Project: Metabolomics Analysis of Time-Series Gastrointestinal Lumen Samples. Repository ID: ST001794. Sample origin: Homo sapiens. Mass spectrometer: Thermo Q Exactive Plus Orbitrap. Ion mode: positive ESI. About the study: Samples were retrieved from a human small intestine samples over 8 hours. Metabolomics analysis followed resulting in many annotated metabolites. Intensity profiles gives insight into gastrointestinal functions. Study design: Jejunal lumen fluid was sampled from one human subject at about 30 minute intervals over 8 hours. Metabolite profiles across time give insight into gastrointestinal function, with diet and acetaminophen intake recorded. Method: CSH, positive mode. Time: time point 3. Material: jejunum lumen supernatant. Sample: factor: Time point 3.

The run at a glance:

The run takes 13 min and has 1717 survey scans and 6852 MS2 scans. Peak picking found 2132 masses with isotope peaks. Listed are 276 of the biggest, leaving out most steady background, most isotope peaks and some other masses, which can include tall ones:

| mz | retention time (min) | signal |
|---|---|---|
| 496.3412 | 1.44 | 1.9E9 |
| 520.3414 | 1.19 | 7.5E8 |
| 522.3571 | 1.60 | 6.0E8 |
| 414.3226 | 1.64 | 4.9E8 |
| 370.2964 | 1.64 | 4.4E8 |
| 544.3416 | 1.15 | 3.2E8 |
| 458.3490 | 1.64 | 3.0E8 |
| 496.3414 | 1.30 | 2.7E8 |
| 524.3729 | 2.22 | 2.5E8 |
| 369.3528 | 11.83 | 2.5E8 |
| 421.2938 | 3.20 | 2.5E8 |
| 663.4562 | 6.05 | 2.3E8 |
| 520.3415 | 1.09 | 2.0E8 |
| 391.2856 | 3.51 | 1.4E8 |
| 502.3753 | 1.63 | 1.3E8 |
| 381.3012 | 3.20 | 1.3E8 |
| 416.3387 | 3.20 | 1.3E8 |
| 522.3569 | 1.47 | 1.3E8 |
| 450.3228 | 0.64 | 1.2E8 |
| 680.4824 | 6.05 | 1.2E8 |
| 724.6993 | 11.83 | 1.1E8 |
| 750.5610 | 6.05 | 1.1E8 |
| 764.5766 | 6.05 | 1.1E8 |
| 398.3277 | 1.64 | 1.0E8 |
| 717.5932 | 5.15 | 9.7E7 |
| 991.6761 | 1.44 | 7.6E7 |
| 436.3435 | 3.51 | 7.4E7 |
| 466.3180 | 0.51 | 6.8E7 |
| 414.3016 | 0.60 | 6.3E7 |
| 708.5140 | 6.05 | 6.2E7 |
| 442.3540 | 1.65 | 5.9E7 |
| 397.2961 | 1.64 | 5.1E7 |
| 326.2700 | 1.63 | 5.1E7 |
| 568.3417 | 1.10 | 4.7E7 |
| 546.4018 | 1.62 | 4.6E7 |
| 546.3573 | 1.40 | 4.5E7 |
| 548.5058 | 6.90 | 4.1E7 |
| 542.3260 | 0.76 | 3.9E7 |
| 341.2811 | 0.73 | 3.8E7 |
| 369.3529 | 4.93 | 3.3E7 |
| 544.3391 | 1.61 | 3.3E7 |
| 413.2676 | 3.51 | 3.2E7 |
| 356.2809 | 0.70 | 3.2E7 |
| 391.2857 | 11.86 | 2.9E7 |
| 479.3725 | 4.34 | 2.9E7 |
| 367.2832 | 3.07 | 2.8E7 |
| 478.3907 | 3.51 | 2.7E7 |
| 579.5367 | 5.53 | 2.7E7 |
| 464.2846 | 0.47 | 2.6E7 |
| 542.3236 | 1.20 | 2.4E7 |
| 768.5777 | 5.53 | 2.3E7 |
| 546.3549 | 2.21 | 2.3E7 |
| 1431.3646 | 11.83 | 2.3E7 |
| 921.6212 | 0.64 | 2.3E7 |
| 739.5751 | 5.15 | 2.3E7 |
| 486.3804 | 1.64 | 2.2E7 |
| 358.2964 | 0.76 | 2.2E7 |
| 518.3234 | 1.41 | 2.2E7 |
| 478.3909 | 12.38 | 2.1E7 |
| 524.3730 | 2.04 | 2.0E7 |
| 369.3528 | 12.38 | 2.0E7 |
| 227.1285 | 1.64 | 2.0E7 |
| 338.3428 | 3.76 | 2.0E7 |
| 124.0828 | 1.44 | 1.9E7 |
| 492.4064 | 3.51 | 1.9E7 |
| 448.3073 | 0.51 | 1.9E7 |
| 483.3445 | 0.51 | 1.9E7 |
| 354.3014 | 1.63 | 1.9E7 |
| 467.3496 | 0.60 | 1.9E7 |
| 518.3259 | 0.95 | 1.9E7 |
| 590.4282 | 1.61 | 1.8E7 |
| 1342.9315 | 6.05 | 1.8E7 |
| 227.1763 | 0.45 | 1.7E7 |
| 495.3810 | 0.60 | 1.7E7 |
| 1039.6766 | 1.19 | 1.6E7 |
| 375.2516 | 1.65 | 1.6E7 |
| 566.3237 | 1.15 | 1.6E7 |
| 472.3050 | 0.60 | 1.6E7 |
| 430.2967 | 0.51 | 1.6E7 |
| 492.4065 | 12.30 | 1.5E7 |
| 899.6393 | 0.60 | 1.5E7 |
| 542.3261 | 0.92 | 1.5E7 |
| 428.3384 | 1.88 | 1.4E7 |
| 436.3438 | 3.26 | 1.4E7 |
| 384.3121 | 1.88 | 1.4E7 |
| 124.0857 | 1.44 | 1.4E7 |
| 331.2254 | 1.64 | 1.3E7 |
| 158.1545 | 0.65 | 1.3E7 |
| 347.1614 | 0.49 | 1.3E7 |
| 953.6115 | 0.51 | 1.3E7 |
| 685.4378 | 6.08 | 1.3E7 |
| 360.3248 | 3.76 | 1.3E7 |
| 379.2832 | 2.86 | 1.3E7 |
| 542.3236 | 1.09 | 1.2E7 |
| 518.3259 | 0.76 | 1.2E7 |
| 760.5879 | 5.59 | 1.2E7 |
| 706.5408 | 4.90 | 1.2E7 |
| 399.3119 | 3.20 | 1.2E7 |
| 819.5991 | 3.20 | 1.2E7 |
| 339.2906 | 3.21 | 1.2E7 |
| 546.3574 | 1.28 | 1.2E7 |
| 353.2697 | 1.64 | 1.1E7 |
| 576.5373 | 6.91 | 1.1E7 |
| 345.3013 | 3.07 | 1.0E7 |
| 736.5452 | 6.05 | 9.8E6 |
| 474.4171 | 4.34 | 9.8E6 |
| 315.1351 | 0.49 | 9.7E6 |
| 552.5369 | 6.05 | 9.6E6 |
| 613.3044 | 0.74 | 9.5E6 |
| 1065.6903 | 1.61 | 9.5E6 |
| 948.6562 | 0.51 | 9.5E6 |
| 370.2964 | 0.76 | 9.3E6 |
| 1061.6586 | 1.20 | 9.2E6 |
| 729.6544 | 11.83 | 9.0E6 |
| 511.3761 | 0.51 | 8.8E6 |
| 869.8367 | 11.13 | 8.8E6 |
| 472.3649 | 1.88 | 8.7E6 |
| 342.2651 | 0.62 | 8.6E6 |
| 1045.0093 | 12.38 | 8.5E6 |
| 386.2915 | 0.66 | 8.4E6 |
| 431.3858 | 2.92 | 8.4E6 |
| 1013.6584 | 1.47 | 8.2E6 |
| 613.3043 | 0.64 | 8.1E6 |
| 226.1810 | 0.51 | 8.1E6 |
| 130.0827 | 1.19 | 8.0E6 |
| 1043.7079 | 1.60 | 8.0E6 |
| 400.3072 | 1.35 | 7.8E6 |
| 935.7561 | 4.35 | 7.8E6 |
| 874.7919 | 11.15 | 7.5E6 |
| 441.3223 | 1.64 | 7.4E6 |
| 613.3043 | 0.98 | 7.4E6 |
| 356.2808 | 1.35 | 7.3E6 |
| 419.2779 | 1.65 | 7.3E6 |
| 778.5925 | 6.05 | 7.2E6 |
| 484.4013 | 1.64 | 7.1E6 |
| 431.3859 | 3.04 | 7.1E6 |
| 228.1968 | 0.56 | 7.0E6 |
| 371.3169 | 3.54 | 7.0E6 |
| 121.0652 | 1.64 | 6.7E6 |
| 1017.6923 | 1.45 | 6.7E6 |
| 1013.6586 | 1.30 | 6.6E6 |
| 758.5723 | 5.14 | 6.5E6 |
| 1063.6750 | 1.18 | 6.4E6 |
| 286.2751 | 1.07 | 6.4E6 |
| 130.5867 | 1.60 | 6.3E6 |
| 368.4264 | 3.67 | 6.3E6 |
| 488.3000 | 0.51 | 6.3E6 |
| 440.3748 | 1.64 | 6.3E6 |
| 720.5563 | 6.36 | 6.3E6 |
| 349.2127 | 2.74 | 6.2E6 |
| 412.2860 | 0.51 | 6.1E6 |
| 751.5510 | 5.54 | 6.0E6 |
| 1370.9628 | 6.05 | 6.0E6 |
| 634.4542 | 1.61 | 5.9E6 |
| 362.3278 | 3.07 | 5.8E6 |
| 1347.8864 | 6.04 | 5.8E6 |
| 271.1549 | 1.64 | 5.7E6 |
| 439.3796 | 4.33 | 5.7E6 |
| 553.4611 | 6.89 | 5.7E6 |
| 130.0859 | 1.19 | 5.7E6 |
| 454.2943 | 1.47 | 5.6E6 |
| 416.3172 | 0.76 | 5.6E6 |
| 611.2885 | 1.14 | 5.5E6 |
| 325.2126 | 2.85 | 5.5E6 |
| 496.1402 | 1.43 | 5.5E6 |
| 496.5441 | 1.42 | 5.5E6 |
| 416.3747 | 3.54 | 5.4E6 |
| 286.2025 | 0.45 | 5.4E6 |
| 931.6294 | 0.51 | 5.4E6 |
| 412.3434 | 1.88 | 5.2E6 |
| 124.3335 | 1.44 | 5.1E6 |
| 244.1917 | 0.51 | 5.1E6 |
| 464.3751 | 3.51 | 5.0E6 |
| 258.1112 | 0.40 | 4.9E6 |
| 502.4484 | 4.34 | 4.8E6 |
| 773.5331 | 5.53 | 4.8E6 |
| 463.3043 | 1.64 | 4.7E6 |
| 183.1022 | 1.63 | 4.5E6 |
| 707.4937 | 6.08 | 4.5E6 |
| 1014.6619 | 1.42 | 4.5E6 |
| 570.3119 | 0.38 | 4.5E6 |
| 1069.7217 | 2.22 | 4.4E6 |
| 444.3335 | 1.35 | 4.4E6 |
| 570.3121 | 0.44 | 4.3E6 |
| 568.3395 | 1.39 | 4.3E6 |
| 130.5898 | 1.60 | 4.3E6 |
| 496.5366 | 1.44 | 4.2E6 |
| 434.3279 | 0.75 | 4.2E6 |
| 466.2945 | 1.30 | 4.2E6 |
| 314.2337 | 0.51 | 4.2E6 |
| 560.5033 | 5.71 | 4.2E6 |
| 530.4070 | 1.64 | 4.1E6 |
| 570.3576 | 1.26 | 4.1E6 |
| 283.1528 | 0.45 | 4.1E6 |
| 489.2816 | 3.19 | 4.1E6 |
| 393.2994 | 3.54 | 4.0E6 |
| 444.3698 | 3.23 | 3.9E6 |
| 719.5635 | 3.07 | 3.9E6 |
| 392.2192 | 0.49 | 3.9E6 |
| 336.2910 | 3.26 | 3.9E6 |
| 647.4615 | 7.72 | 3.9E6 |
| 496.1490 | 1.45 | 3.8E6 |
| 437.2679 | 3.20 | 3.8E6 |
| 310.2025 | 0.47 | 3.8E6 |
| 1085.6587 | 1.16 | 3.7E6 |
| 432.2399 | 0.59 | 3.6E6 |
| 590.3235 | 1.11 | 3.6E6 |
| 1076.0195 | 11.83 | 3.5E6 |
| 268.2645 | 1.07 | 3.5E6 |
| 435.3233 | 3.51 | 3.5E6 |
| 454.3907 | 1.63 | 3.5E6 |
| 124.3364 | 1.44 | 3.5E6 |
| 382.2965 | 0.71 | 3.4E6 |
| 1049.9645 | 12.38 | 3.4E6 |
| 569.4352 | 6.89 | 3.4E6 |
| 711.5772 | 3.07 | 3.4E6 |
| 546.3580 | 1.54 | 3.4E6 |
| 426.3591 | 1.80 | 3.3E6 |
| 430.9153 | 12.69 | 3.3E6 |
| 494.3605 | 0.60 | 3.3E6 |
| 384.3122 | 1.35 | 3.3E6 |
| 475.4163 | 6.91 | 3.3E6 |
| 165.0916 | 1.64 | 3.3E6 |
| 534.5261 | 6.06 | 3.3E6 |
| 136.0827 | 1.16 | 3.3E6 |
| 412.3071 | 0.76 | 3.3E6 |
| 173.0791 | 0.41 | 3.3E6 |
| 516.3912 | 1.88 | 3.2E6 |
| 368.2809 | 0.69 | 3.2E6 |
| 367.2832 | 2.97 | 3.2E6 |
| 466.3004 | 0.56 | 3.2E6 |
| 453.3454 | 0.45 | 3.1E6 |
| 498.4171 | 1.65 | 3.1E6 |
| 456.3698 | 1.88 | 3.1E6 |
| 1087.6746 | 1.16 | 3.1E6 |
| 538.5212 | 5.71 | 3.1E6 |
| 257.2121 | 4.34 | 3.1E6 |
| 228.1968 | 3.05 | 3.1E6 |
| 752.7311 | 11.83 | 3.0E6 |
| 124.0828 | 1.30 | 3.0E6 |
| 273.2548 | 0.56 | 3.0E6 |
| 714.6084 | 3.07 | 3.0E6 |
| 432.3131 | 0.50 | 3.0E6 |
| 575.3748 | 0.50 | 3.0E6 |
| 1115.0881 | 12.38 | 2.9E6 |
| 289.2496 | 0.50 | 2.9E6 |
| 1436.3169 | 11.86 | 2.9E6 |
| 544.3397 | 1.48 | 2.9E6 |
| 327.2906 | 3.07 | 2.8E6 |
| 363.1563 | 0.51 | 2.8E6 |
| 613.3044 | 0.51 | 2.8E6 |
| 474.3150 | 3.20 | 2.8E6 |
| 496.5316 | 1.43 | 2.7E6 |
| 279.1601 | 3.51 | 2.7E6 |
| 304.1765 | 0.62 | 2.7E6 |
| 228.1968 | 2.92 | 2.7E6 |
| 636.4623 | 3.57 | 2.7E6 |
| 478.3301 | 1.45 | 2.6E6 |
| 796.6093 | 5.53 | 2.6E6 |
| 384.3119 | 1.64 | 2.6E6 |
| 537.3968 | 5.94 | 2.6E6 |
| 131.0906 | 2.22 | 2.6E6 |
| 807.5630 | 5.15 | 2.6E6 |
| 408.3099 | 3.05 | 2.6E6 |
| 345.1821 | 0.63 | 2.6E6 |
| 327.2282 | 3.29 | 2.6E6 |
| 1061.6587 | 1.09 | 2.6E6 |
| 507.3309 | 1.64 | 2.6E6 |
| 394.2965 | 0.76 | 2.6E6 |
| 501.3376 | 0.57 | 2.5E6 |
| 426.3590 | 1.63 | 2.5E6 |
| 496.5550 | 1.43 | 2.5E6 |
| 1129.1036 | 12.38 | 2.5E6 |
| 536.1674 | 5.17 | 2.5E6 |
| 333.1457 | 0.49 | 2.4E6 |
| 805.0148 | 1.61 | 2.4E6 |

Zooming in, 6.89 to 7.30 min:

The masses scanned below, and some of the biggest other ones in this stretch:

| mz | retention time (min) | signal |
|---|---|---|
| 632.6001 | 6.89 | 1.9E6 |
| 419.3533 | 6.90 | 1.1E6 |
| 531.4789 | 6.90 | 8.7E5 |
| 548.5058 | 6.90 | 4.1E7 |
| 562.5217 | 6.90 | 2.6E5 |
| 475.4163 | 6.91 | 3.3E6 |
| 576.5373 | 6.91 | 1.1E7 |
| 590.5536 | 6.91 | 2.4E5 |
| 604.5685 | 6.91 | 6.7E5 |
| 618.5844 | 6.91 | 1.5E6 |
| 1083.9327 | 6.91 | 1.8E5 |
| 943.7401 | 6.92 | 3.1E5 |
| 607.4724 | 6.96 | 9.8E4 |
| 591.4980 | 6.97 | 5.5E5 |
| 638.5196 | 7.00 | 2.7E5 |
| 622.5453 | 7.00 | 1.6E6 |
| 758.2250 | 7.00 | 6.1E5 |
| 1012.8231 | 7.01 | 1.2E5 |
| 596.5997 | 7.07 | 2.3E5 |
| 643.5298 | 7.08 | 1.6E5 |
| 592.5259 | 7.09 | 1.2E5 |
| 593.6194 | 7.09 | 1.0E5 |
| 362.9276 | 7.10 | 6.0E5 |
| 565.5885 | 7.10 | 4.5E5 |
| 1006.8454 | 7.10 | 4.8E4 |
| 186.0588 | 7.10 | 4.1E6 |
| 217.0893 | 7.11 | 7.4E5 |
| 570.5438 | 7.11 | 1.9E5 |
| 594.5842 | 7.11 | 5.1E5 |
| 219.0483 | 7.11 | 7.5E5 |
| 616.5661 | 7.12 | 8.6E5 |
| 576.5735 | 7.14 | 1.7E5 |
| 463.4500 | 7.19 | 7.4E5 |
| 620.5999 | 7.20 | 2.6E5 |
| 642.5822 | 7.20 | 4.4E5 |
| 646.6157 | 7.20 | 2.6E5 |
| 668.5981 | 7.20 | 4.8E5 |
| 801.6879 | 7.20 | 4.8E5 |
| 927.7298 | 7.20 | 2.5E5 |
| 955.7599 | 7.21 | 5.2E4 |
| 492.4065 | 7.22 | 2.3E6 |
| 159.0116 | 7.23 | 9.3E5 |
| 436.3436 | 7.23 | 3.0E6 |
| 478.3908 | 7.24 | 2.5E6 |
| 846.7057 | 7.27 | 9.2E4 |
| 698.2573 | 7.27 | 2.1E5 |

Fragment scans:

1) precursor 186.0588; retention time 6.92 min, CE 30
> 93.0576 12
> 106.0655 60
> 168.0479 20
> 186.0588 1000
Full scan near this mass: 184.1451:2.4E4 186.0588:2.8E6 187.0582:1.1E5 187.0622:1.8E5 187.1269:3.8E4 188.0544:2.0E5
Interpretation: Best ion formula, uncertain: C8H12NO2S+. The call may need more than this one scan.
Peak formulas, by exact mass:
- 186.0588: precursor
- 168.0479: C8H10NOS+
- 106.0655: C7H8N+
- 93.0576: C6H7N+•

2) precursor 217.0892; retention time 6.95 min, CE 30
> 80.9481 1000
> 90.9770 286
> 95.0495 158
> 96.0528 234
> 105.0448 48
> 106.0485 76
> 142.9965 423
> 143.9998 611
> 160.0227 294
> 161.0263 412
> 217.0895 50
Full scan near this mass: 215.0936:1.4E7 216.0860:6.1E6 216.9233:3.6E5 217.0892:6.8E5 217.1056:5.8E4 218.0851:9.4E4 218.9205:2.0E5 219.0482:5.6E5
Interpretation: Losses from the precursor: C4H8 to 161.0263. By mass alone: 95.0495 C6H7O+. No confident formula. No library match.

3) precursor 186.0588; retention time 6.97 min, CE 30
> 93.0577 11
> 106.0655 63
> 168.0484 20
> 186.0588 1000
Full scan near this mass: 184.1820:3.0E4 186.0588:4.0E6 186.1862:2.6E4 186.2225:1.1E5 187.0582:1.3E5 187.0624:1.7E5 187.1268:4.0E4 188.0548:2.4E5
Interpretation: Best ion formula, uncertain: C8H12NO2S+. The call may need more than this one scan.
Peak formulas, by exact mass:
- 186.0588: precursor
- 168.0484: C8H10NOS+
- 106.0655: C7H8N+
- 93.0577: C6H7N+•

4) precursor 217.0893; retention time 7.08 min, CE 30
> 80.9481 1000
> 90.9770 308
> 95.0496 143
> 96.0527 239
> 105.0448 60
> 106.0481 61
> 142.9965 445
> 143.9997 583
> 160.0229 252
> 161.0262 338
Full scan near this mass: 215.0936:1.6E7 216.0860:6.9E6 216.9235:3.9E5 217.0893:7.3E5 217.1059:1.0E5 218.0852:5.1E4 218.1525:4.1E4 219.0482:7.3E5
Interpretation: Losses from the precursor: C4H8 to 161.0262. By mass alone: 95.0496 C6H7O+. No confident formula. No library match.

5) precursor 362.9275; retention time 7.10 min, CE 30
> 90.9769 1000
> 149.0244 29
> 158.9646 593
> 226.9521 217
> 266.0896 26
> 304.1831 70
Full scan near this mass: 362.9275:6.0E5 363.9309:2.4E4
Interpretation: Likely salt cluster ion.

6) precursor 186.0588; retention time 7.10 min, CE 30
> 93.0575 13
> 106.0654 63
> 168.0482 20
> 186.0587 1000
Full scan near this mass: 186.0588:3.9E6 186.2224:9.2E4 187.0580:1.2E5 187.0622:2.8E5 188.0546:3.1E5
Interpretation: Best ion formula, uncertain: C8H12NO2S+. The call may need more than this one scan.
Peak formulas, by exact mass:
- 186.0587: precursor
- 168.0482: C8H10NOS+
- 106.0654: C7H8N+
- 93.0575: C6H7N+•

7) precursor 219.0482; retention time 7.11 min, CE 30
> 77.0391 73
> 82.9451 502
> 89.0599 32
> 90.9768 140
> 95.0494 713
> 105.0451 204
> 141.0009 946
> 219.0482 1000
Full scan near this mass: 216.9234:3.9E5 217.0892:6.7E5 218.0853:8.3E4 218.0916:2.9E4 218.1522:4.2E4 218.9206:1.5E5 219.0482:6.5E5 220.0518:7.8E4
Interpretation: [M+H]+ of C12H10O2S, probably Diphenylsulfone, O=S(=O)(c1ccccc1)c1ccccc1. Class: Benzene and substituted derivatives.
Peak formulas, by exact mass:
- 219.0482: precursor
- 141.0009: C6H5O2S+
- 95.0494: C6H7O+
- 77.0391: C6H5+ phenyl
Chance of each structure for C12H10O2S [M+H]+:
- Diphenylsulfone, O=S(=O)(c1ccccc1)c1ccccc1: 0.86
- none of these: 0.14

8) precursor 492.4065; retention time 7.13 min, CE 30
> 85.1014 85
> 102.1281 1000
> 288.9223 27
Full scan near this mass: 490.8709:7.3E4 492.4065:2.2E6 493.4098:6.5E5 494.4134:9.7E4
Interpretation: Best ion formula, uncertain: C30H54NO4+.
Peak formulas, by exact mass:
- 102.1281: C6H16N+
- 85.1014: C6H13+

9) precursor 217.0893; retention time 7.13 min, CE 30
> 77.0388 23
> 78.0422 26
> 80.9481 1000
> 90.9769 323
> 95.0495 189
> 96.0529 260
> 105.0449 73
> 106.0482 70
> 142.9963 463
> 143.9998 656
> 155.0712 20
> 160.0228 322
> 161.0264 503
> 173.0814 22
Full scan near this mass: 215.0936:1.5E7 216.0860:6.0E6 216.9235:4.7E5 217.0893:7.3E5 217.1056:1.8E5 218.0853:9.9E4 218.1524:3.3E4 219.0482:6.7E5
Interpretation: Losses from the precursor: C4H8 to 161.0264. By mass alone: 95.0495 C6H7O+. No confident formula. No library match.

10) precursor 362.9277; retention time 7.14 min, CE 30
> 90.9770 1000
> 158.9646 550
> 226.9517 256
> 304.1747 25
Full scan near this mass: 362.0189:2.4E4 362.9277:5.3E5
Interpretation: Likely salt cluster ion.

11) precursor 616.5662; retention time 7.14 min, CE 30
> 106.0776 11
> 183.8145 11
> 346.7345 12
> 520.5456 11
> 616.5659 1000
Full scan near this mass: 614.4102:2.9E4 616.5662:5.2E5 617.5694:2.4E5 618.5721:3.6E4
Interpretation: Likely inorganic or metal-containing ion.

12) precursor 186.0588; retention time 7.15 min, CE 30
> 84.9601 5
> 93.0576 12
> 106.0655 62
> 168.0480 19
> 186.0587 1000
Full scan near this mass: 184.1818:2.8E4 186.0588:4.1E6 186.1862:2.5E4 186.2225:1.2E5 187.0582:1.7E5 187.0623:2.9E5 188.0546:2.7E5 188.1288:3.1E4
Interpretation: Best ion formula, uncertain: C8H12NO2S+. The call may need more than this one scan.
Peak formulas, by exact mass:
- 186.0587: precursor
- 168.0480: C8H10NOS+
- 106.0655: C7H8N+
- 93.0576: C6H7N+•

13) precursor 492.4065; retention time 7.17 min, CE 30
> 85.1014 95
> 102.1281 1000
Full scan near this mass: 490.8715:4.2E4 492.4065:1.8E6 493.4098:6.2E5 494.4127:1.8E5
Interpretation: Best ion formula, uncertain: C30H54NO4+.
Peak formulas, by exact mass:
- 102.1281: C6H16N+
- 85.1014: C6H13+

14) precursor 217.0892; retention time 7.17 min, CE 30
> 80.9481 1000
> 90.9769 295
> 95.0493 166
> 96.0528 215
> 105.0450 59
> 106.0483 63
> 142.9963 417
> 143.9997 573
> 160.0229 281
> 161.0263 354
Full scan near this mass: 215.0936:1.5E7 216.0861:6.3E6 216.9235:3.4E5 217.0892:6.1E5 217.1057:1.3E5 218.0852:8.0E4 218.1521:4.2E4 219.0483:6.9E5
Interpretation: Losses from the precursor: C4H8 to 161.0263. By mass alone: 95.0493 C6H7O+. No confident formula. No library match.

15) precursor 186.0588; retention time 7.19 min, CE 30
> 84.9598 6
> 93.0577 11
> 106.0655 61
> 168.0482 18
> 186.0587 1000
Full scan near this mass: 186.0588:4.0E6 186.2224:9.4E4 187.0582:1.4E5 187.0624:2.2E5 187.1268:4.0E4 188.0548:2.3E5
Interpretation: Best ion formula, uncertain: C8H12NO2S+. The call may need more than this one scan.
Peak formulas, by exact mass:
- 186.0587: precursor
- 168.0482: C8H10NOS+
- 106.0655: C7H8N+
- 93.0577: C6H7N+•

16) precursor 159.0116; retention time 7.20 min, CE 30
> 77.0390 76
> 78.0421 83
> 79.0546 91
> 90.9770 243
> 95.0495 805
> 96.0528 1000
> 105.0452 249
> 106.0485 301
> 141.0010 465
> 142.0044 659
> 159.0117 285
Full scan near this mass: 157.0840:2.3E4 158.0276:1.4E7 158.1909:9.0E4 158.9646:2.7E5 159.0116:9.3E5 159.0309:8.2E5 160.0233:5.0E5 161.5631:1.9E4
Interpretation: The ion is C6H7O3S+. Much of the strong signal is not assigned to this ion. The spectrum may be mixed.

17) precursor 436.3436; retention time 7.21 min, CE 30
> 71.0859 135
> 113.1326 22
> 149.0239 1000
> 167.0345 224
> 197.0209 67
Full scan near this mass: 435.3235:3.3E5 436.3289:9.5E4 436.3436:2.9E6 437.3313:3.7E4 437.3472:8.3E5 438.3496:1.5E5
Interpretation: Likely formula C26H42O4 ([M+NH4]+, ion C26H46NO4+). Class: Benzene and substituted derivatives.
Peak formulas, by exact mass:
- 167.0345: C8H7O4+
- 149.0239: C8H5O3+
- 71.0859: C5H11+
Chance of each structure for C26H42O4 [M+NH4]+:
- Dinonyl phthalate, CCCCCCCCCOC(=O)c1ccccc1C(=O)OCCCCCCCCC: 0.11
- Octyl decyl phthalate, CCCCCCCCCCOC(=O)c1ccccc1C(=O)OCCCCCCCC: 0.05
- 1-O-heptyl 2-O-undecyl benzene-1,2-dicarboxylate, CCCCCCCCCCCOC(=O)c1ccccc1C(=O)OCCCCCCC: 0.04
- bis(2-ethylheptyl) benzene-1,2-dicarboxylate, CCCCCC(CC)COC(=O)c1ccccc1C(=O)OCC(CC)CCCCC: 0.03
- none of these: 0.77

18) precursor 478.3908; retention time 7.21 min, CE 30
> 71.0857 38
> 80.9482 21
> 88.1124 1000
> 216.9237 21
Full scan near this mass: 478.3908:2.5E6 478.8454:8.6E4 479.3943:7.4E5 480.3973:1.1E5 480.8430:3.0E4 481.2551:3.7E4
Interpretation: Best ion formula, uncertain: C29H52NO4+.
Peak formulas, by exact mass:
- 88.1124: C5H14N+

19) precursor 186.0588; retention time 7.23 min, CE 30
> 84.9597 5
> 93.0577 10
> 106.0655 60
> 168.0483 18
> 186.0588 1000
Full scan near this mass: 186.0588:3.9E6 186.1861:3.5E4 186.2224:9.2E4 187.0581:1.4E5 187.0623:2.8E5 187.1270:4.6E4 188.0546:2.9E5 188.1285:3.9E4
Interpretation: Best ion formula, uncertain: C8H12NO2S+. The call may need more than this one scan.
Peak formulas, by exact mass:
- 186.0588: precursor
- 168.0483: C8H10NOS+
- 106.0655: C7H8N+
- 93.0577: C6H7N+•

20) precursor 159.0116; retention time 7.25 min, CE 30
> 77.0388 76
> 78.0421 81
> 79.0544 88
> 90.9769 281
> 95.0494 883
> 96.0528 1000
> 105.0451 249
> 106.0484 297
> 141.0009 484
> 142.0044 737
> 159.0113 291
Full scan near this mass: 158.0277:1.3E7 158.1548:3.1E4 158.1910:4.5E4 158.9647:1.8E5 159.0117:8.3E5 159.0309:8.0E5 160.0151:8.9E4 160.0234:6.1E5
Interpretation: The ion is C6H7O3S+. Much of the strong signal is not assigned to this ion. The spectrum may be mixed.

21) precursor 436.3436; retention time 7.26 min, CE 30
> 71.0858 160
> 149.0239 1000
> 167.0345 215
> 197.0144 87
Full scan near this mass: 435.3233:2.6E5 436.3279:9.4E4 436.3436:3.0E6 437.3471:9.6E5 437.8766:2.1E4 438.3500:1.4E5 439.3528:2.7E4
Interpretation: Likely formula C26H42O4 ([M+NH4]+, ion C26H46NO4+). Class: Benzene and substituted derivatives.
Peak formulas, by exact mass:
- 167.0345: C8H7O4+
- 149.0239: C8H5O3+
- 71.0858: C5H11+
Chance of each structure for C26H42O4 [M+NH4]+:
- Dinonyl phthalate, CCCCCCCCCOC(=O)c1ccccc1C(=O)OCCCCCCCCC: 0.11
- Octyl decyl phthalate, CCCCCCCCCCOC(=O)c1ccccc1C(=O)OCCCCCCCC: 0.05
- 1-O-heptyl 2-O-undecyl benzene-1,2-dicarboxylate, CCCCCCCCCCCOC(=O)c1ccccc1C(=O)OCCCCCCC: 0.04
- bis(2-ethylheptyl) benzene-1,2-dicarboxylate, CCCCCC(CC)COC(=O)c1ccccc1C(=O)OCC(CC)CCCCC: 0.03
- none of these: 0.77

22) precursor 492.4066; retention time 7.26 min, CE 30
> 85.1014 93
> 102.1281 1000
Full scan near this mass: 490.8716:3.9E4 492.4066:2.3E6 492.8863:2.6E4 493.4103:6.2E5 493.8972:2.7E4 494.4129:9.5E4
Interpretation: Best ion formula, uncertain: C30H54NO4+.
Peak formulas, by exact mass:
- 102.1281: C6H16N+
- 85.1014: C6H13+

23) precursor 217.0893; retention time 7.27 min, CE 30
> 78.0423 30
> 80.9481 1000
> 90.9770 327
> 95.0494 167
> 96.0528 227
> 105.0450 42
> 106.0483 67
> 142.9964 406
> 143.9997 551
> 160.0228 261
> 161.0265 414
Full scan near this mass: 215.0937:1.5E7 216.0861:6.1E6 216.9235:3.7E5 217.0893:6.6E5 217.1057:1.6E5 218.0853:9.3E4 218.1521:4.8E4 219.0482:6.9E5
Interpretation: Losses from the precursor: C4H8 to 161.0265. By mass alone: 95.0494 C6H7O+. No confident formula. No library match.

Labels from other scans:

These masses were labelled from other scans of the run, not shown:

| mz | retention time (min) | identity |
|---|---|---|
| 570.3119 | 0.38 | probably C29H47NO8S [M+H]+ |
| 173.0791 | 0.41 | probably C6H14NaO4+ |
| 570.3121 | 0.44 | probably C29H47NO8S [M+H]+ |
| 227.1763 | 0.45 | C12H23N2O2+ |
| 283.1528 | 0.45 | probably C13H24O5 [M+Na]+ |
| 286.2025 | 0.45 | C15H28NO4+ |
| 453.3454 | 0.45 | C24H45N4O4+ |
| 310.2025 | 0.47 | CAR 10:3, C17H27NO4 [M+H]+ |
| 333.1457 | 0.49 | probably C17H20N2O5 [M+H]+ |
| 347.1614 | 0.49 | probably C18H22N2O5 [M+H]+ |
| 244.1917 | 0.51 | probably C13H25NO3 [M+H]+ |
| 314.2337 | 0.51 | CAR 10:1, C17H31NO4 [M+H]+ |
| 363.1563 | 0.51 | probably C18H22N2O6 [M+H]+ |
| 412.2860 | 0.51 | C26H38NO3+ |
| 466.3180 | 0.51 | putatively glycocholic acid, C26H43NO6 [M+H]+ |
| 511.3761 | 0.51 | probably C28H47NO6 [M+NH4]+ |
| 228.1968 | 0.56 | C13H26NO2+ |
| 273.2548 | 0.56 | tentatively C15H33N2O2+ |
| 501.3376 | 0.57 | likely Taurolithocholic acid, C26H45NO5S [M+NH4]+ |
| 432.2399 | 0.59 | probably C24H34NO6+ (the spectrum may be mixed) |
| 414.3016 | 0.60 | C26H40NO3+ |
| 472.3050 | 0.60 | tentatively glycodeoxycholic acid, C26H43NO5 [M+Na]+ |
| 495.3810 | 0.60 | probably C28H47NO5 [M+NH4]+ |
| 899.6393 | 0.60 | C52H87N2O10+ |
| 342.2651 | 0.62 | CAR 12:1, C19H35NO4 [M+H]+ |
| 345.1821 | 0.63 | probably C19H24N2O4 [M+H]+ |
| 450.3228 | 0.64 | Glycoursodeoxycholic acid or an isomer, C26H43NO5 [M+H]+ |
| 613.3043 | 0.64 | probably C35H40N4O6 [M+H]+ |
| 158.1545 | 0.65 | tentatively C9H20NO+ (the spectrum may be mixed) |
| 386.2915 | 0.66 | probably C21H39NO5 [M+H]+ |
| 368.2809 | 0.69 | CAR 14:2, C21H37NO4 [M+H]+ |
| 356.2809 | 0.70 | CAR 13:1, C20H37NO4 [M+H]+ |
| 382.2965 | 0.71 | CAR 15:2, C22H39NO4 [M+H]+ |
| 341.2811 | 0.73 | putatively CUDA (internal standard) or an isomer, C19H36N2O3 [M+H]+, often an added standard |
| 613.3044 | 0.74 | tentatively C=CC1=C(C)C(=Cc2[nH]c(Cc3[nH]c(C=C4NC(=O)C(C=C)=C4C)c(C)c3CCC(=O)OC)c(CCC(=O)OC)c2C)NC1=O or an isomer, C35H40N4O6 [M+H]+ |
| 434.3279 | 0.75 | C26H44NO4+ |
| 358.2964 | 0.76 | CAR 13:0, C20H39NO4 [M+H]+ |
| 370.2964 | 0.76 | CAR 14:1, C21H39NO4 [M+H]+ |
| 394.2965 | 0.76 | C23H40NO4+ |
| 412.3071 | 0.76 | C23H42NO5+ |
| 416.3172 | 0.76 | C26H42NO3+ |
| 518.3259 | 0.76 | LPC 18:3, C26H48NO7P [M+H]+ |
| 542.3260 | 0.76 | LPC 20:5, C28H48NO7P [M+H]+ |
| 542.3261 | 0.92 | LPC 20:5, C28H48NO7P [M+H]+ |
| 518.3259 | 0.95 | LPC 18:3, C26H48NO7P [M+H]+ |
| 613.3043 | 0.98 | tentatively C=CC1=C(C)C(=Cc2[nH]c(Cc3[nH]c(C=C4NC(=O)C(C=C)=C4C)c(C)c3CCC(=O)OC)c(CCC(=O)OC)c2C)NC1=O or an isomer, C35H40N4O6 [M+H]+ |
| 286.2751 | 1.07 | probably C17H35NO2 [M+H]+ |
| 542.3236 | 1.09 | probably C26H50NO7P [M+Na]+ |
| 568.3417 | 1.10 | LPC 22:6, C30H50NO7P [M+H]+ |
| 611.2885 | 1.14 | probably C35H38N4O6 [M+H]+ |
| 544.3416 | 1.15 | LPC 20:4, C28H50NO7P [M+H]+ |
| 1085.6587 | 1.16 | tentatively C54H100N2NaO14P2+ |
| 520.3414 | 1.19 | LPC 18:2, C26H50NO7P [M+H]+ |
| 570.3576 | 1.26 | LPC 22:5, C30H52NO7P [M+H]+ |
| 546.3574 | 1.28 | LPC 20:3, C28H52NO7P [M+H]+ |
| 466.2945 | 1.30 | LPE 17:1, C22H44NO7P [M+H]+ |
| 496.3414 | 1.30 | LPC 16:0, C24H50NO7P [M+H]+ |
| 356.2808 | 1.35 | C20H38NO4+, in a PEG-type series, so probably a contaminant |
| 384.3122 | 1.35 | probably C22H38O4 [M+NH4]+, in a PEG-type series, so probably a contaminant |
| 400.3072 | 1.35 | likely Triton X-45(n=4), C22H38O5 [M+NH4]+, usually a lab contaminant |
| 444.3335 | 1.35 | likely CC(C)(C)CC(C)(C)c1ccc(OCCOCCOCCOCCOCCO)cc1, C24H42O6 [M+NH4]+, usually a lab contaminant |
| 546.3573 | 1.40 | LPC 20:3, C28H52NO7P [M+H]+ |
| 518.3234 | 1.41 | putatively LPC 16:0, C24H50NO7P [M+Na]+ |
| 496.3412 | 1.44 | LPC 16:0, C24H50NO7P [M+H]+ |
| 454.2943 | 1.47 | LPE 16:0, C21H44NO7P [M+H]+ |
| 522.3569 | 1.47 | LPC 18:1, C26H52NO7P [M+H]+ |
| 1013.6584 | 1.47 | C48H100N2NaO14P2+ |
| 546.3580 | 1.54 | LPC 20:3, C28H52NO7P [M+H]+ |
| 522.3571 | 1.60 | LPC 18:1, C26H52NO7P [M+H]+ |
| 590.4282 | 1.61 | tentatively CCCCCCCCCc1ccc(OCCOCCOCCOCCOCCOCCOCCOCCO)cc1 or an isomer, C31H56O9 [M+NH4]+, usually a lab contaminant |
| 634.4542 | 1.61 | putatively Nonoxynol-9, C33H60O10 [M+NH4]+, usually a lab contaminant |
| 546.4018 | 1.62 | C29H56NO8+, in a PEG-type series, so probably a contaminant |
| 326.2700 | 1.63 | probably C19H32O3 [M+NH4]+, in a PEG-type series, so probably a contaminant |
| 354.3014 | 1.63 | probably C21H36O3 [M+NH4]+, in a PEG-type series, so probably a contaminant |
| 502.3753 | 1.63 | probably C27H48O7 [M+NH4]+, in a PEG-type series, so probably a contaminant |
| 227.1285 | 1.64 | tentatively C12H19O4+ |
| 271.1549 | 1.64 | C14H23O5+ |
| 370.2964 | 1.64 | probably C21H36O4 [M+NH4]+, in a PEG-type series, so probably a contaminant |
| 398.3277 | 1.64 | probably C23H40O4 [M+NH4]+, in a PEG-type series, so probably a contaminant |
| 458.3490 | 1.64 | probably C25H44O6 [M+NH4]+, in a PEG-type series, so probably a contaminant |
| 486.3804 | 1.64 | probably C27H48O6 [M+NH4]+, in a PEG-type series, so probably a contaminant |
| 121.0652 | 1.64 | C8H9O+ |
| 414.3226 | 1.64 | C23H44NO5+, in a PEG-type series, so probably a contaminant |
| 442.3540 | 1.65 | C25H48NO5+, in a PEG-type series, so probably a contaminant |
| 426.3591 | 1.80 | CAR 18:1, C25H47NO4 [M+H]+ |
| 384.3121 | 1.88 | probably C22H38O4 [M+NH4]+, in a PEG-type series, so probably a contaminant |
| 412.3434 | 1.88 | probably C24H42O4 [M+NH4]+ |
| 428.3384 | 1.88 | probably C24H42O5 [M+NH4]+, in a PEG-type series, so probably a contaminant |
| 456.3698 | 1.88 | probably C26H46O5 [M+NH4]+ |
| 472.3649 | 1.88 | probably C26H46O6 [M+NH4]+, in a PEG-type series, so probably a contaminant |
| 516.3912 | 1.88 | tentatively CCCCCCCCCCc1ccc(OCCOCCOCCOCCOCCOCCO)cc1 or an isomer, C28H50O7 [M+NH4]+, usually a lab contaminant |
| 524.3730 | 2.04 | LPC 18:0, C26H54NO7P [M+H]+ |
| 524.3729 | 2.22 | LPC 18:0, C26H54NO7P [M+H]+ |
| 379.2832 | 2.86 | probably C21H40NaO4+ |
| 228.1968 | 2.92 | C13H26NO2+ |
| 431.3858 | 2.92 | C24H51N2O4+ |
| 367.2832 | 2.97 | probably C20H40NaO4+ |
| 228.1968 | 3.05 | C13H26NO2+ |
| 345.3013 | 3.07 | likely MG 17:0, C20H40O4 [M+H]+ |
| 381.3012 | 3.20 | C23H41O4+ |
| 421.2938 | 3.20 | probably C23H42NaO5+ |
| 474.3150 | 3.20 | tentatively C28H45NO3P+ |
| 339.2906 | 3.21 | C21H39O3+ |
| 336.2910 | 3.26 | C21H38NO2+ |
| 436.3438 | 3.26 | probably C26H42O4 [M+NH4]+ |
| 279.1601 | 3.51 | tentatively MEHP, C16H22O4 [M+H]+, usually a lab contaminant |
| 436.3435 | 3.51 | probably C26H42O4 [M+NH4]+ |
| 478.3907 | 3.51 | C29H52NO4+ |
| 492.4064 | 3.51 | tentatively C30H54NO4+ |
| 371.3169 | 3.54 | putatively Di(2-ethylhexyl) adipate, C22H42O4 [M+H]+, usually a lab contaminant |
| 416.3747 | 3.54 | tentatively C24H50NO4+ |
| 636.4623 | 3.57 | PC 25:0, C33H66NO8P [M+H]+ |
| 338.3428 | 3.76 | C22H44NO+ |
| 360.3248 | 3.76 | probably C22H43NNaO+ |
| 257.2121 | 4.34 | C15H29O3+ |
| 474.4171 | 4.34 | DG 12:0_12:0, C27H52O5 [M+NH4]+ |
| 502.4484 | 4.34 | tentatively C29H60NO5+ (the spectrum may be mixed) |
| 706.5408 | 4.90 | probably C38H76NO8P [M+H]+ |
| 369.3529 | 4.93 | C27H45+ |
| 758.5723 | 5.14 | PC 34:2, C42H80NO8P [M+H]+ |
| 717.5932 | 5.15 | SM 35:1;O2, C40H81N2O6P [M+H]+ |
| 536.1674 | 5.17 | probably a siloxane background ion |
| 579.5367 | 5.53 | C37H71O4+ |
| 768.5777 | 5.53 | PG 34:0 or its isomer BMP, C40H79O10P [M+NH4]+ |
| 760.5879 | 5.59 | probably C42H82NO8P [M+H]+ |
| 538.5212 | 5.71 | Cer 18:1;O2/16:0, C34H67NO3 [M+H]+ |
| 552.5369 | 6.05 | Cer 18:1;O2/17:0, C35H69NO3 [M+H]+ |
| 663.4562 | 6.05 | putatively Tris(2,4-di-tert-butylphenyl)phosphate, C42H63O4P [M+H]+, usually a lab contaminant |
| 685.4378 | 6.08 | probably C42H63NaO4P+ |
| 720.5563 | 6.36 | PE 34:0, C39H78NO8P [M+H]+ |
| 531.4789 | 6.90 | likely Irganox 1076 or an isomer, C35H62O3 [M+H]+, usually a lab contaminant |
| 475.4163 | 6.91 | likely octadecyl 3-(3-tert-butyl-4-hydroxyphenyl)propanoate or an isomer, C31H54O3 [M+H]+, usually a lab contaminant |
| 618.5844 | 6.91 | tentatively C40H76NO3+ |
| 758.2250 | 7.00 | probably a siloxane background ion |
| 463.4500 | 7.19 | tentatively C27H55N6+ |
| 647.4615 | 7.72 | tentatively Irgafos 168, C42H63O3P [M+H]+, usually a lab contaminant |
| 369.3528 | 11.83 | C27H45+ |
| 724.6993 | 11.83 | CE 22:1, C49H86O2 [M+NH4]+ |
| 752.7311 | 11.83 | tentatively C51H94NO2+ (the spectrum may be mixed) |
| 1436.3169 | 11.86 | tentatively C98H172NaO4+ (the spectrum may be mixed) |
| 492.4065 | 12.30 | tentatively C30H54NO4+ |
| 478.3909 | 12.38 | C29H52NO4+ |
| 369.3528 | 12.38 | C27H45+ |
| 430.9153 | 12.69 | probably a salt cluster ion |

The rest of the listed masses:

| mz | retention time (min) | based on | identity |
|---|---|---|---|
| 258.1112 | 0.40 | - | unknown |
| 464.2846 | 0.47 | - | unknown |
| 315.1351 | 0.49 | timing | probably [M+H-H2O]+ of the molecule that gives 333.1457 (C17H20N2O5) |
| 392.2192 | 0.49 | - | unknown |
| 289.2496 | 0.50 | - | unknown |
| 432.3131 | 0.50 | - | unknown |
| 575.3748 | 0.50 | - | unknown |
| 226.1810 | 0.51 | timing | probably [M+H-H2O]+ of the molecule that gives 244.1917 (C13H25NO3) |
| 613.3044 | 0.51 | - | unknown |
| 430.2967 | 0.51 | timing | probably [M+H-2H2O]+ of the molecule that gives 466.3180 (putatively glycocholic acid) |
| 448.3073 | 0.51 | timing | probably [M+H-H2O]+ of the molecule that gives 466.3180 (putatively glycocholic acid) |
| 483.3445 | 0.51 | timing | probably [M+NH4]+ of the molecule that gives 466.3180 (putatively glycocholic acid) |
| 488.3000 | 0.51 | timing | probably [M+Na]+ of the molecule that gives 466.3180 (putatively glycocholic acid) |
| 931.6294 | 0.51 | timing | probably [2M+H]+ of the molecule that gives 466.3180 (putatively glycocholic acid) |
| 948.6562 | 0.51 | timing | probably [2M+NH4]+ of the molecule that gives 466.3180 (putatively glycocholic acid) |
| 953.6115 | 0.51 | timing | probably [2M+Na]+ of the molecule that gives 466.3180 (putatively glycocholic acid) |
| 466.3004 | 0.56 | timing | probably [M+H-H2O]+ of the molecule that gives 501.3376 (likely Taurolithocholic acid) |
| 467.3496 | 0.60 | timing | probably [M+NH4]+ of the molecule that gives 472.3050 (tentatively glycodeoxycholic acid) |
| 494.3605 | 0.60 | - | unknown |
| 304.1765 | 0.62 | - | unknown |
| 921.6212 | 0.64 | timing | probably [2M+Na]+ of the molecule that gives 450.3228 (Glycoursodeoxycholic acid or an isomer) |
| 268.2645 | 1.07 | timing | probably [M+H-H2O]+ of the molecule that gives 286.2751 (C17H35NO2) |
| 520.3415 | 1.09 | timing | probably [M+H]+ of the molecule that gives 542.3236 (C26H50NO7P) |
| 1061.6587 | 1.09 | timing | probably [2M+Na]+ of the molecule that gives 542.3236 (C26H50NO7P) |
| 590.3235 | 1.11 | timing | probably [M+Na]+ of the molecule that gives 568.3417 (LPC 22:6) |
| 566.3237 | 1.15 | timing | probably [M+Na]+ of the molecule that gives 544.3416 (LPC 20:4) |
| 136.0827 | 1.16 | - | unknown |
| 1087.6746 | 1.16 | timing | probably [2M+H]+ of the molecule that gives 544.3416 (LPC 20:4) |
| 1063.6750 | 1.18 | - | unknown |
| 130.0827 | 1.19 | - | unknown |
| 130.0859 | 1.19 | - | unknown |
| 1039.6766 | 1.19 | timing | probably [2M+H]+ of the molecule that gives 520.3414 (LPC 18:2) |
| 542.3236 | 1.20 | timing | probably [M+Na]+ of the molecule that gives 520.3414 (LPC 18:2) |
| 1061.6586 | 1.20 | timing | probably [2M+Na]+ of the molecule that gives 520.3414 (LPC 18:2) |
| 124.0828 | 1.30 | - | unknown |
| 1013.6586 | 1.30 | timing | probably [2M+Na]+ of the molecule that gives 496.3414 (LPC 16:0) |
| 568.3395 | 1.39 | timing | probably [M+Na]+ of the molecule that gives 546.3573 (LPC 20:3) |
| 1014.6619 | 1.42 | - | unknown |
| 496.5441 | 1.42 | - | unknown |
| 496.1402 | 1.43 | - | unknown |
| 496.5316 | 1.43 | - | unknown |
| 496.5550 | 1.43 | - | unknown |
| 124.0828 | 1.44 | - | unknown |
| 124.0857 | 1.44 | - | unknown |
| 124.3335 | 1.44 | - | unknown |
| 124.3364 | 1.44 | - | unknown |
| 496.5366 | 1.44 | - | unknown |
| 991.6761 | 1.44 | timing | probably [2M+H]+ of the molecule that gives 496.3412 (LPC 16:0) |
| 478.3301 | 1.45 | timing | probably [M+H-H2O]+ of the molecule that gives 496.3412 (LPC 16:0) |
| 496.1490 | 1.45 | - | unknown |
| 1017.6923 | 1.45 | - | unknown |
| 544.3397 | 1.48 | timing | probably [M+Na]+ of the molecule that gives 522.3569 (LPC 18:1) |
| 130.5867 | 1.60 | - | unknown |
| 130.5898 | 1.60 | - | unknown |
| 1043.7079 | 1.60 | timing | probably [2M+H]+ of the molecule that gives 522.3571 (LPC 18:1) |
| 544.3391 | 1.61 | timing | probably [M+Na]+ of the molecule that gives 522.3571 (LPC 18:1) |
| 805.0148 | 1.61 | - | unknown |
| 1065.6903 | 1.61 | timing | probably [2M+Na]+ of the molecule that gives 522.3571 (LPC 18:1) |
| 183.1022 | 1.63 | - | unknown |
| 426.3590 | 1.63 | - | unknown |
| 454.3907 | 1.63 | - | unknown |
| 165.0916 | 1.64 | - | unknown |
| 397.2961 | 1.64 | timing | probably [M+H]+ of the molecule that gives 414.3226 (C23H40O5), in a PEG-type series, so probably a contaminant |
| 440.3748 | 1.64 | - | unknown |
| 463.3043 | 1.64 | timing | probably [M+Na]+ of the molecule that gives 458.3490 (C25H44O6), in a PEG-type series, so probably a contaminant |
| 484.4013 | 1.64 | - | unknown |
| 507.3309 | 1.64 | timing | probably [M+Na]+ of the molecule that gives 502.3753 (C27H48O7), in a PEG-type series, so probably a contaminant |
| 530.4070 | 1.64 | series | probably a PEG-type polymer or detergent, one of a series with steps of C2H4O |
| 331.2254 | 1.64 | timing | probably [M+Na]+ of the molecule that gives 326.2700 (C19H32O3), in a PEG-type series, so probably a contaminant |
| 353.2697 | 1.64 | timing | probably [M+H]+ of the molecule that gives 370.2964 (C21H36O4), in a PEG-type series, so probably a contaminant |
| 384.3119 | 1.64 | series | probably a PEG-type polymer or detergent, one of a series with steps of C2H4O |
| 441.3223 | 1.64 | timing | probably [M+H]+ of the molecule that gives 458.3490 (C25H44O6), in a PEG-type series, so probably a contaminant |
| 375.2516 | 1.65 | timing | probably [M+Na]+ of the molecule that gives 370.2964 (C21H36O4), in a PEG-type series, so probably a contaminant |
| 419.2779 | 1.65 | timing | probably [M+Na]+ of the molecule that gives 414.3226 (C23H40O5), in a PEG-type series, so probably a contaminant |
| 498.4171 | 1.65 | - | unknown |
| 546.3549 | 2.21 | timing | probably [M+Na]+ of the molecule that gives 524.3729 (LPC 18:0) |
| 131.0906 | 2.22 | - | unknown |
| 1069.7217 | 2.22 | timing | probably [2M+Na]+ of the molecule that gives 524.3729 (LPC 18:0) |
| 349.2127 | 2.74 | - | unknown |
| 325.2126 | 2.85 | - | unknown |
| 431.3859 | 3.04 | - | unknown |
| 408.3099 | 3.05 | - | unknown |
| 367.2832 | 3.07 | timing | probably [M+Na]+ of the molecule that gives 345.3013 (likely MG 17:0) |
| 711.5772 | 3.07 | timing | probably [2M+Na]+ of the molecule that gives 345.3013 (likely MG 17:0) |
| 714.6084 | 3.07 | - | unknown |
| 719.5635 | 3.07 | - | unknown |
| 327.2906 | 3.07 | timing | probably [M+H-H2O]+ of the molecule that gives 345.3013 (likely MG 17:0) |
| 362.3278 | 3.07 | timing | probably [M+NH4]+ of the molecule that gives 345.3013 (likely MG 17:0) |
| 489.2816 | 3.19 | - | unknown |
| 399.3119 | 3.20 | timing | probably [M+H]+ of the molecule that gives 421.2938 (C23H42O5) |
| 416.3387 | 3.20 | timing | probably [M+NH4]+ of the molecule that gives 421.2938 (C23H42O5) |
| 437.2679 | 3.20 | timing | probably [M+K]+ of the molecule that gives 421.2938 (C23H42O5) |
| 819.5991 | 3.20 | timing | probably [2M+Na]+ of the molecule that gives 421.2938 (C23H42O5) |
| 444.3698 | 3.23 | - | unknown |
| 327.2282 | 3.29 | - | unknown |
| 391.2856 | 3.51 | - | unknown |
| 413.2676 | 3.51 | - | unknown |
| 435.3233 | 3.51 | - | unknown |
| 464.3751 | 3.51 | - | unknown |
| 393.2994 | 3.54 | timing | probably [M+Na]+ of the molecule that gives 371.3169 (putatively Di(2-ethylhexyl) adipate), usually a lab contaminant |
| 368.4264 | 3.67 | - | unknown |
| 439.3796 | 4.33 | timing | probably [M+H-H2O]+ of the molecule that gives 474.4171 (DG 12:0_12:0) |
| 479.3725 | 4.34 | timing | probably [M+Na]+ of the molecule that gives 474.4171 (DG 12:0_12:0) |
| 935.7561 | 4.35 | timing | probably [2M+Na]+ of the molecule that gives 474.4171 (DG 12:0_12:0) |
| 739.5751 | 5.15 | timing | probably [M+Na]+ of the molecule that gives 717.5932 (SM 35:1;O2) |
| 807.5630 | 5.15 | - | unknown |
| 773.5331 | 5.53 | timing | probably [M+Na]+ of the molecule that gives 768.5777 (PG 34:0 or its isomer BMP) |
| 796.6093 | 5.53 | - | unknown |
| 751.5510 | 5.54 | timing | probably [M+H]+ of the molecule that gives 768.5777 (PG 34:0 or its isomer BMP) |
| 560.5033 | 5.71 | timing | probably [M+Na]+ of the molecule that gives 538.5212 (Cer 18:1;O2/16:0) |
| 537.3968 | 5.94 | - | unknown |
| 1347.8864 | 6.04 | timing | probably [2M+Na]+ of the molecule that gives 663.4562 (putatively Tris(2,4-di-tert-butylphenyl)phosphate), usually a lab contaminant |
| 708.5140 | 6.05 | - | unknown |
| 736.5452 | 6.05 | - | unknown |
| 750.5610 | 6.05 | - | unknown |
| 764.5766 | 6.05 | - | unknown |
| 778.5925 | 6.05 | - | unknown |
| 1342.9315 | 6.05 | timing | probably [2M+NH4]+ of the molecule that gives 663.4562 (putatively Tris(2,4-di-tert-butylphenyl)phosphate), usually a lab contaminant |
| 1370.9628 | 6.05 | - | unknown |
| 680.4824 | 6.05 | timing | probably [M+NH4]+ of the molecule that gives 663.4562 (putatively Tris(2,4-di-tert-butylphenyl)phosphate), usually a lab contaminant |
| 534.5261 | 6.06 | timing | probably [M+H-H2O]+ of the molecule that gives 552.5369 (Cer 18:1;O2/17:0) |
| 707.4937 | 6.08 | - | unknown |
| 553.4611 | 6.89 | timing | probably [M+Na]+ of the molecule that gives 531.4789 (likely Irganox 1076 or an isomer), usually a lab contaminant |
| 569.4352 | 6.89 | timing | probably [M+K]+ of the molecule that gives 531.4789 (likely Irganox 1076 or an isomer), usually a lab contaminant |
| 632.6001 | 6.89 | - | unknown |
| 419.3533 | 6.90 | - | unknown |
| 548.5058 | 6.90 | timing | probably [M+NH4]+ of the molecule that gives 531.4789 (likely Irganox 1076 or an isomer), usually a lab contaminant |
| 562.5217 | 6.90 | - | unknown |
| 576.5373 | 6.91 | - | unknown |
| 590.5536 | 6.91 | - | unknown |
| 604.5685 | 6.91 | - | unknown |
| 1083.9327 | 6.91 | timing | probably [2M+Na]+ of the molecule that gives 531.4789 (likely Irganox 1076 or an isomer), usually a lab contaminant |
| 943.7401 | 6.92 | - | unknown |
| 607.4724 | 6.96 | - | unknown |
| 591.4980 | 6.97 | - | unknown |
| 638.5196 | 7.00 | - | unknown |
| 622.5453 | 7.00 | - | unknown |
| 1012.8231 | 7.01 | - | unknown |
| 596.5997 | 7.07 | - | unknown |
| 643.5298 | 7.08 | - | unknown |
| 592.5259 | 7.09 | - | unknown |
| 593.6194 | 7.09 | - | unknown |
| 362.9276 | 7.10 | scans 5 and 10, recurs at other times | probably a salt cluster ion (perhaps background, or a peak's tail) |
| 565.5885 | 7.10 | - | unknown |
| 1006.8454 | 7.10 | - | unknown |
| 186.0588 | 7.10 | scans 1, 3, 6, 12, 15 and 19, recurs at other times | tentatively C8H12NO2S+ (perhaps background, or a peak's tail) |
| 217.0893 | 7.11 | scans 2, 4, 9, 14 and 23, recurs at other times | unknown (perhaps background, or a peak's tail) |
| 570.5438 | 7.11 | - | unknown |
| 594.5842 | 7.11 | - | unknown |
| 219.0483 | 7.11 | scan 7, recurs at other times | likely Diphenylsulfone, C12H10O2S [M+H]+, usually a lab contaminant (perhaps background, or a peak's tail) |
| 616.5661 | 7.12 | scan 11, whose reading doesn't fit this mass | unknown |
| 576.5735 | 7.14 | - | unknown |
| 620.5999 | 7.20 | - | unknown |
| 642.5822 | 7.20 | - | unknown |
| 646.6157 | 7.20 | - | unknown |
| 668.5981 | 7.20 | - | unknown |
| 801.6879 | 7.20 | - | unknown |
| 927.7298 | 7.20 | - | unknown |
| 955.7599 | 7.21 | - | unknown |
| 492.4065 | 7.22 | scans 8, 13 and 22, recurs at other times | tentatively C30H54NO4+ (perhaps background, or a peak's tail) |
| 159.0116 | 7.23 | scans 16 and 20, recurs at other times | probably C6H7O3S+ (the spectrum may be mixed) (perhaps background, or a peak's tail) |
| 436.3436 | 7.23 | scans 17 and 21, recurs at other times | probably C26H42O4 [M+NH4]+ (perhaps background, or a peak's tail) |
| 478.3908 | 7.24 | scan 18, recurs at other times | tentatively C29H52NO4+ (perhaps background, or a peak's tail) |
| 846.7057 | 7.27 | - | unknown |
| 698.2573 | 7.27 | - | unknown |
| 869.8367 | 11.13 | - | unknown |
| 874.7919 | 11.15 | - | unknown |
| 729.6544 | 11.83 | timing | probably [M+Na]+ of the molecule that gives 724.6993 (CE 22:1) |
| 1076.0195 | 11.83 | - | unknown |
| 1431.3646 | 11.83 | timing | probably [2M+NH4]+ of the molecule that gives 724.6993 (CE 22:1) |
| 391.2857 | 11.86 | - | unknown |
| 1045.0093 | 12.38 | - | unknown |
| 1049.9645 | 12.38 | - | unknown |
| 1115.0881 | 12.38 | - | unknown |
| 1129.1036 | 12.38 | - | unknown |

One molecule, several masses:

- At 0.49 min, 2 masses probably come from one molecule, C17H20N2O5: 333.1457 [M+H]+ and 315.1351 [M+H-H2O]+.
- At 0.51 min, 2 masses probably come from one molecule, C13H25NO3: 244.1917 [M+H]+ and 226.1810 [M+H-H2O]+.
- At 0.51 min, 8 masses probably come from one molecule, putatively glycocholic acid (C26H43NO6): 466.3180 [M+H]+, 488.3000 [M+Na]+, 483.3445 [M+NH4]+, 448.3073 [M+H-H2O]+, 430.2967 [M+H-2H2O]+, 931.6294 [2M+H]+, 953.6115 [2M+Na]+ and 948.6562 [2M+NH4]+.
- At 0.57 min, 2 masses probably come from one molecule, likely Taurolithocholic acid (C26H45NO5S): 501.3376 [M+NH4]+ and 466.3004 [M+H-H2O]+.
- At 0.60 min, 2 masses probably come from one molecule, tentatively glycodeoxycholic acid (C26H43NO5): 472.3050 [M+Na]+ and 467.3496 [M+NH4]+.
- At 0.64 min, 2 masses probably come from one molecule, Glycoursodeoxycholic acid or an isomer (C26H43NO5): 450.3228 [M+H]+ and 921.6212 [2M+Na]+.
- At 1.07 min, 2 masses probably come from one molecule, C17H35NO2: 286.2751 [M+H]+ and 268.2645 [M+H-H2O]+.
- At 1.09 min, 3 masses probably come from one molecule, C26H50NO7P: 542.3236 [M+Na]+, 520.3415 [M+H]+ and 1061.6587 [2M+Na]+.
- At 1.10 min, 2 masses probably come from one molecule, LPC 22:6 (C30H50NO7P): 568.3417 [M+H]+ and 590.3235 [M+Na]+.
- At 1.15 min, 3 masses probably come from one molecule, LPC 20:4 (C28H50NO7P): 544.3416 [M+H]+, 566.3237 [M+Na]+ and 1087.6746 [2M+H]+.
- At 1.19 min, 4 masses probably come from one molecule, LPC 18:2 (C26H50NO7P): 520.3414 [M+H]+, 542.3236 [M+Na]+, 1039.6766 [2M+H]+ and 1061.6586 [2M+Na]+.
- At 1.30 min, 2 masses probably come from one molecule, LPC 16:0 (C24H50NO7P): 496.3414 [M+H]+ and 1013.6586 [2M+Na]+.
- At 1.40 min, 2 masses probably come from one molecule, LPC 20:3 (C28H52NO7P): 546.3573 [M+H]+ and 568.3395 [M+Na]+.
- At 1.44 min, 3 masses probably come from one molecule, LPC 16:0 (C24H50NO7P): 496.3412 [M+H]+, 478.3301 [M+H-H2O]+ and 991.6761 [2M+H]+.
- At 1.47 min, 2 masses probably come from one molecule, LPC 18:1 (C26H52NO7P): 522.3569 [M+H]+ and 544.3397 [M+Na]+.
- At 1.60 min, 4 masses probably come from one molecule, LPC 18:1 (C26H52NO7P): 522.3571 [M+H]+, 544.3391 [M+Na]+, 1043.7079 [2M+H]+ and 1065.6903 [2M+Na]+.
- At 1.63 min, 2 masses probably come from one molecule, C27H48O7, in a PEG-type series, so probably a contaminant: 502.3753 [M+NH4]+ and 507.3309 [M+Na]+.
- At 1.63 min, 2 masses probably come from one molecule, C19H32O3, in a PEG-type series, so probably a contaminant: 326.2700 [M+NH4]+ and 331.2254 [M+Na]+.
- At 1.64 min, 3 masses probably come from one molecule, C21H36O4, in a PEG-type series, so probably a contaminant: 370.2964 [M+NH4]+, 353.2697 [M+H]+ and 375.2516 [M+Na]+.
- At 1.64 min, 3 masses probably come from one molecule, C25H44O6, in a PEG-type series, so probably a contaminant: 458.3490 [M+NH4]+, 441.3223 [M+H]+ and 463.3043 [M+Na]+.
- At 1.64 min, 3 masses probably come from one molecule, C23H40O5, in a PEG-type series, so probably a contaminant: 414.3226 [M+NH4]+, 397.2961 [M+H]+ and 419.2779 [M+Na]+.
- At 2.22 min, 3 masses probably come from one molecule, LPC 18:0 (C26H54NO7P): 524.3729 [M+H]+, 546.3549 [M+Na]+ and 1069.7217 [2M+Na]+.
- At 3.07 min, 5 masses probably come from one molecule, likely MG 17:0 (C20H40O4): 345.3013 [M+H]+, 367.2832 [M+Na]+, 362.3278 [M+NH4]+, 327.2906 [M+H-H2O]+ and 711.5772 [2M+Na]+.
- At 3.20 min, 5 masses probably come from one molecule, C23H42O5: 421.2938 [M+Na]+, 399.3119 [M+H]+, 416.3387 [M+NH4]+, 437.2679 [M+K]+ and 819.5991 [2M+Na]+.
- At 3.54 min, 2 masses probably come from one molecule, putatively Di(2-ethylhexyl) adipate (C22H42O4), usually a lab contaminant: 371.3169 [M+H]+ and 393.2994 [M+Na]+.
- At 4.34 min, 4 masses probably come from one molecule, DG 12:0_12:0 (C27H52O5): 474.4171 [M+NH4]+, 479.3725 [M+Na]+, 439.3796 [M+H-H2O]+ and 935.7561 [2M+Na]+.
- At 5.15 min, 2 masses probably come from one molecule, SM 35:1;O2 (C40H81N2O6P): 717.5932 [M+H]+ and 739.5751 [M+Na]+.
- At 5.53 min, 3 masses probably come from one molecule, PG 34:0 or its isomer BMP (C40H79O10P): 768.5777 [M+NH4]+, 751.5510 [M+H]+ and 773.5331 [M+Na]+.
- At 5.71 min, 2 masses probably come from one molecule, Cer 18:1;O2/16:0 (C34H67NO3): 538.5212 [M+H]+ and 560.5033 [M+Na]+.
- At 6.05 min, 4 masses probably come from one molecule, putatively Tris(2,4-di-tert-butylphenyl)phosphate (C42H63O4P), usually a lab contaminant: 663.4562 [M+H]+, 680.4824 [M+NH4]+, 1347.8864 [2M+Na]+ and 1342.9315 [2M+NH4]+.
- At 6.05 min, 2 masses probably come from one molecule, Cer 18:1;O2/17:0 (C35H69NO3): 552.5369 [M+H]+ and 534.5261 [M+H-H2O]+.
- At 6.90 min, 5 masses probably come from one molecule, likely Irganox 1076 or an isomer (C35H62O3), usually a lab contaminant: 531.4789 [M+H]+, 553.4611 [M+Na]+, 548.5058 [M+NH4]+, 569.4352 [M+K]+ and 1083.9327 [2M+Na]+.
- At 11.83 min, 3 masses probably come from one molecule, CE 22:1 (C49H86O2): 724.6993 [M+NH4]+, 729.6544 [M+Na]+ and 1431.3646 [2M+NH4]+.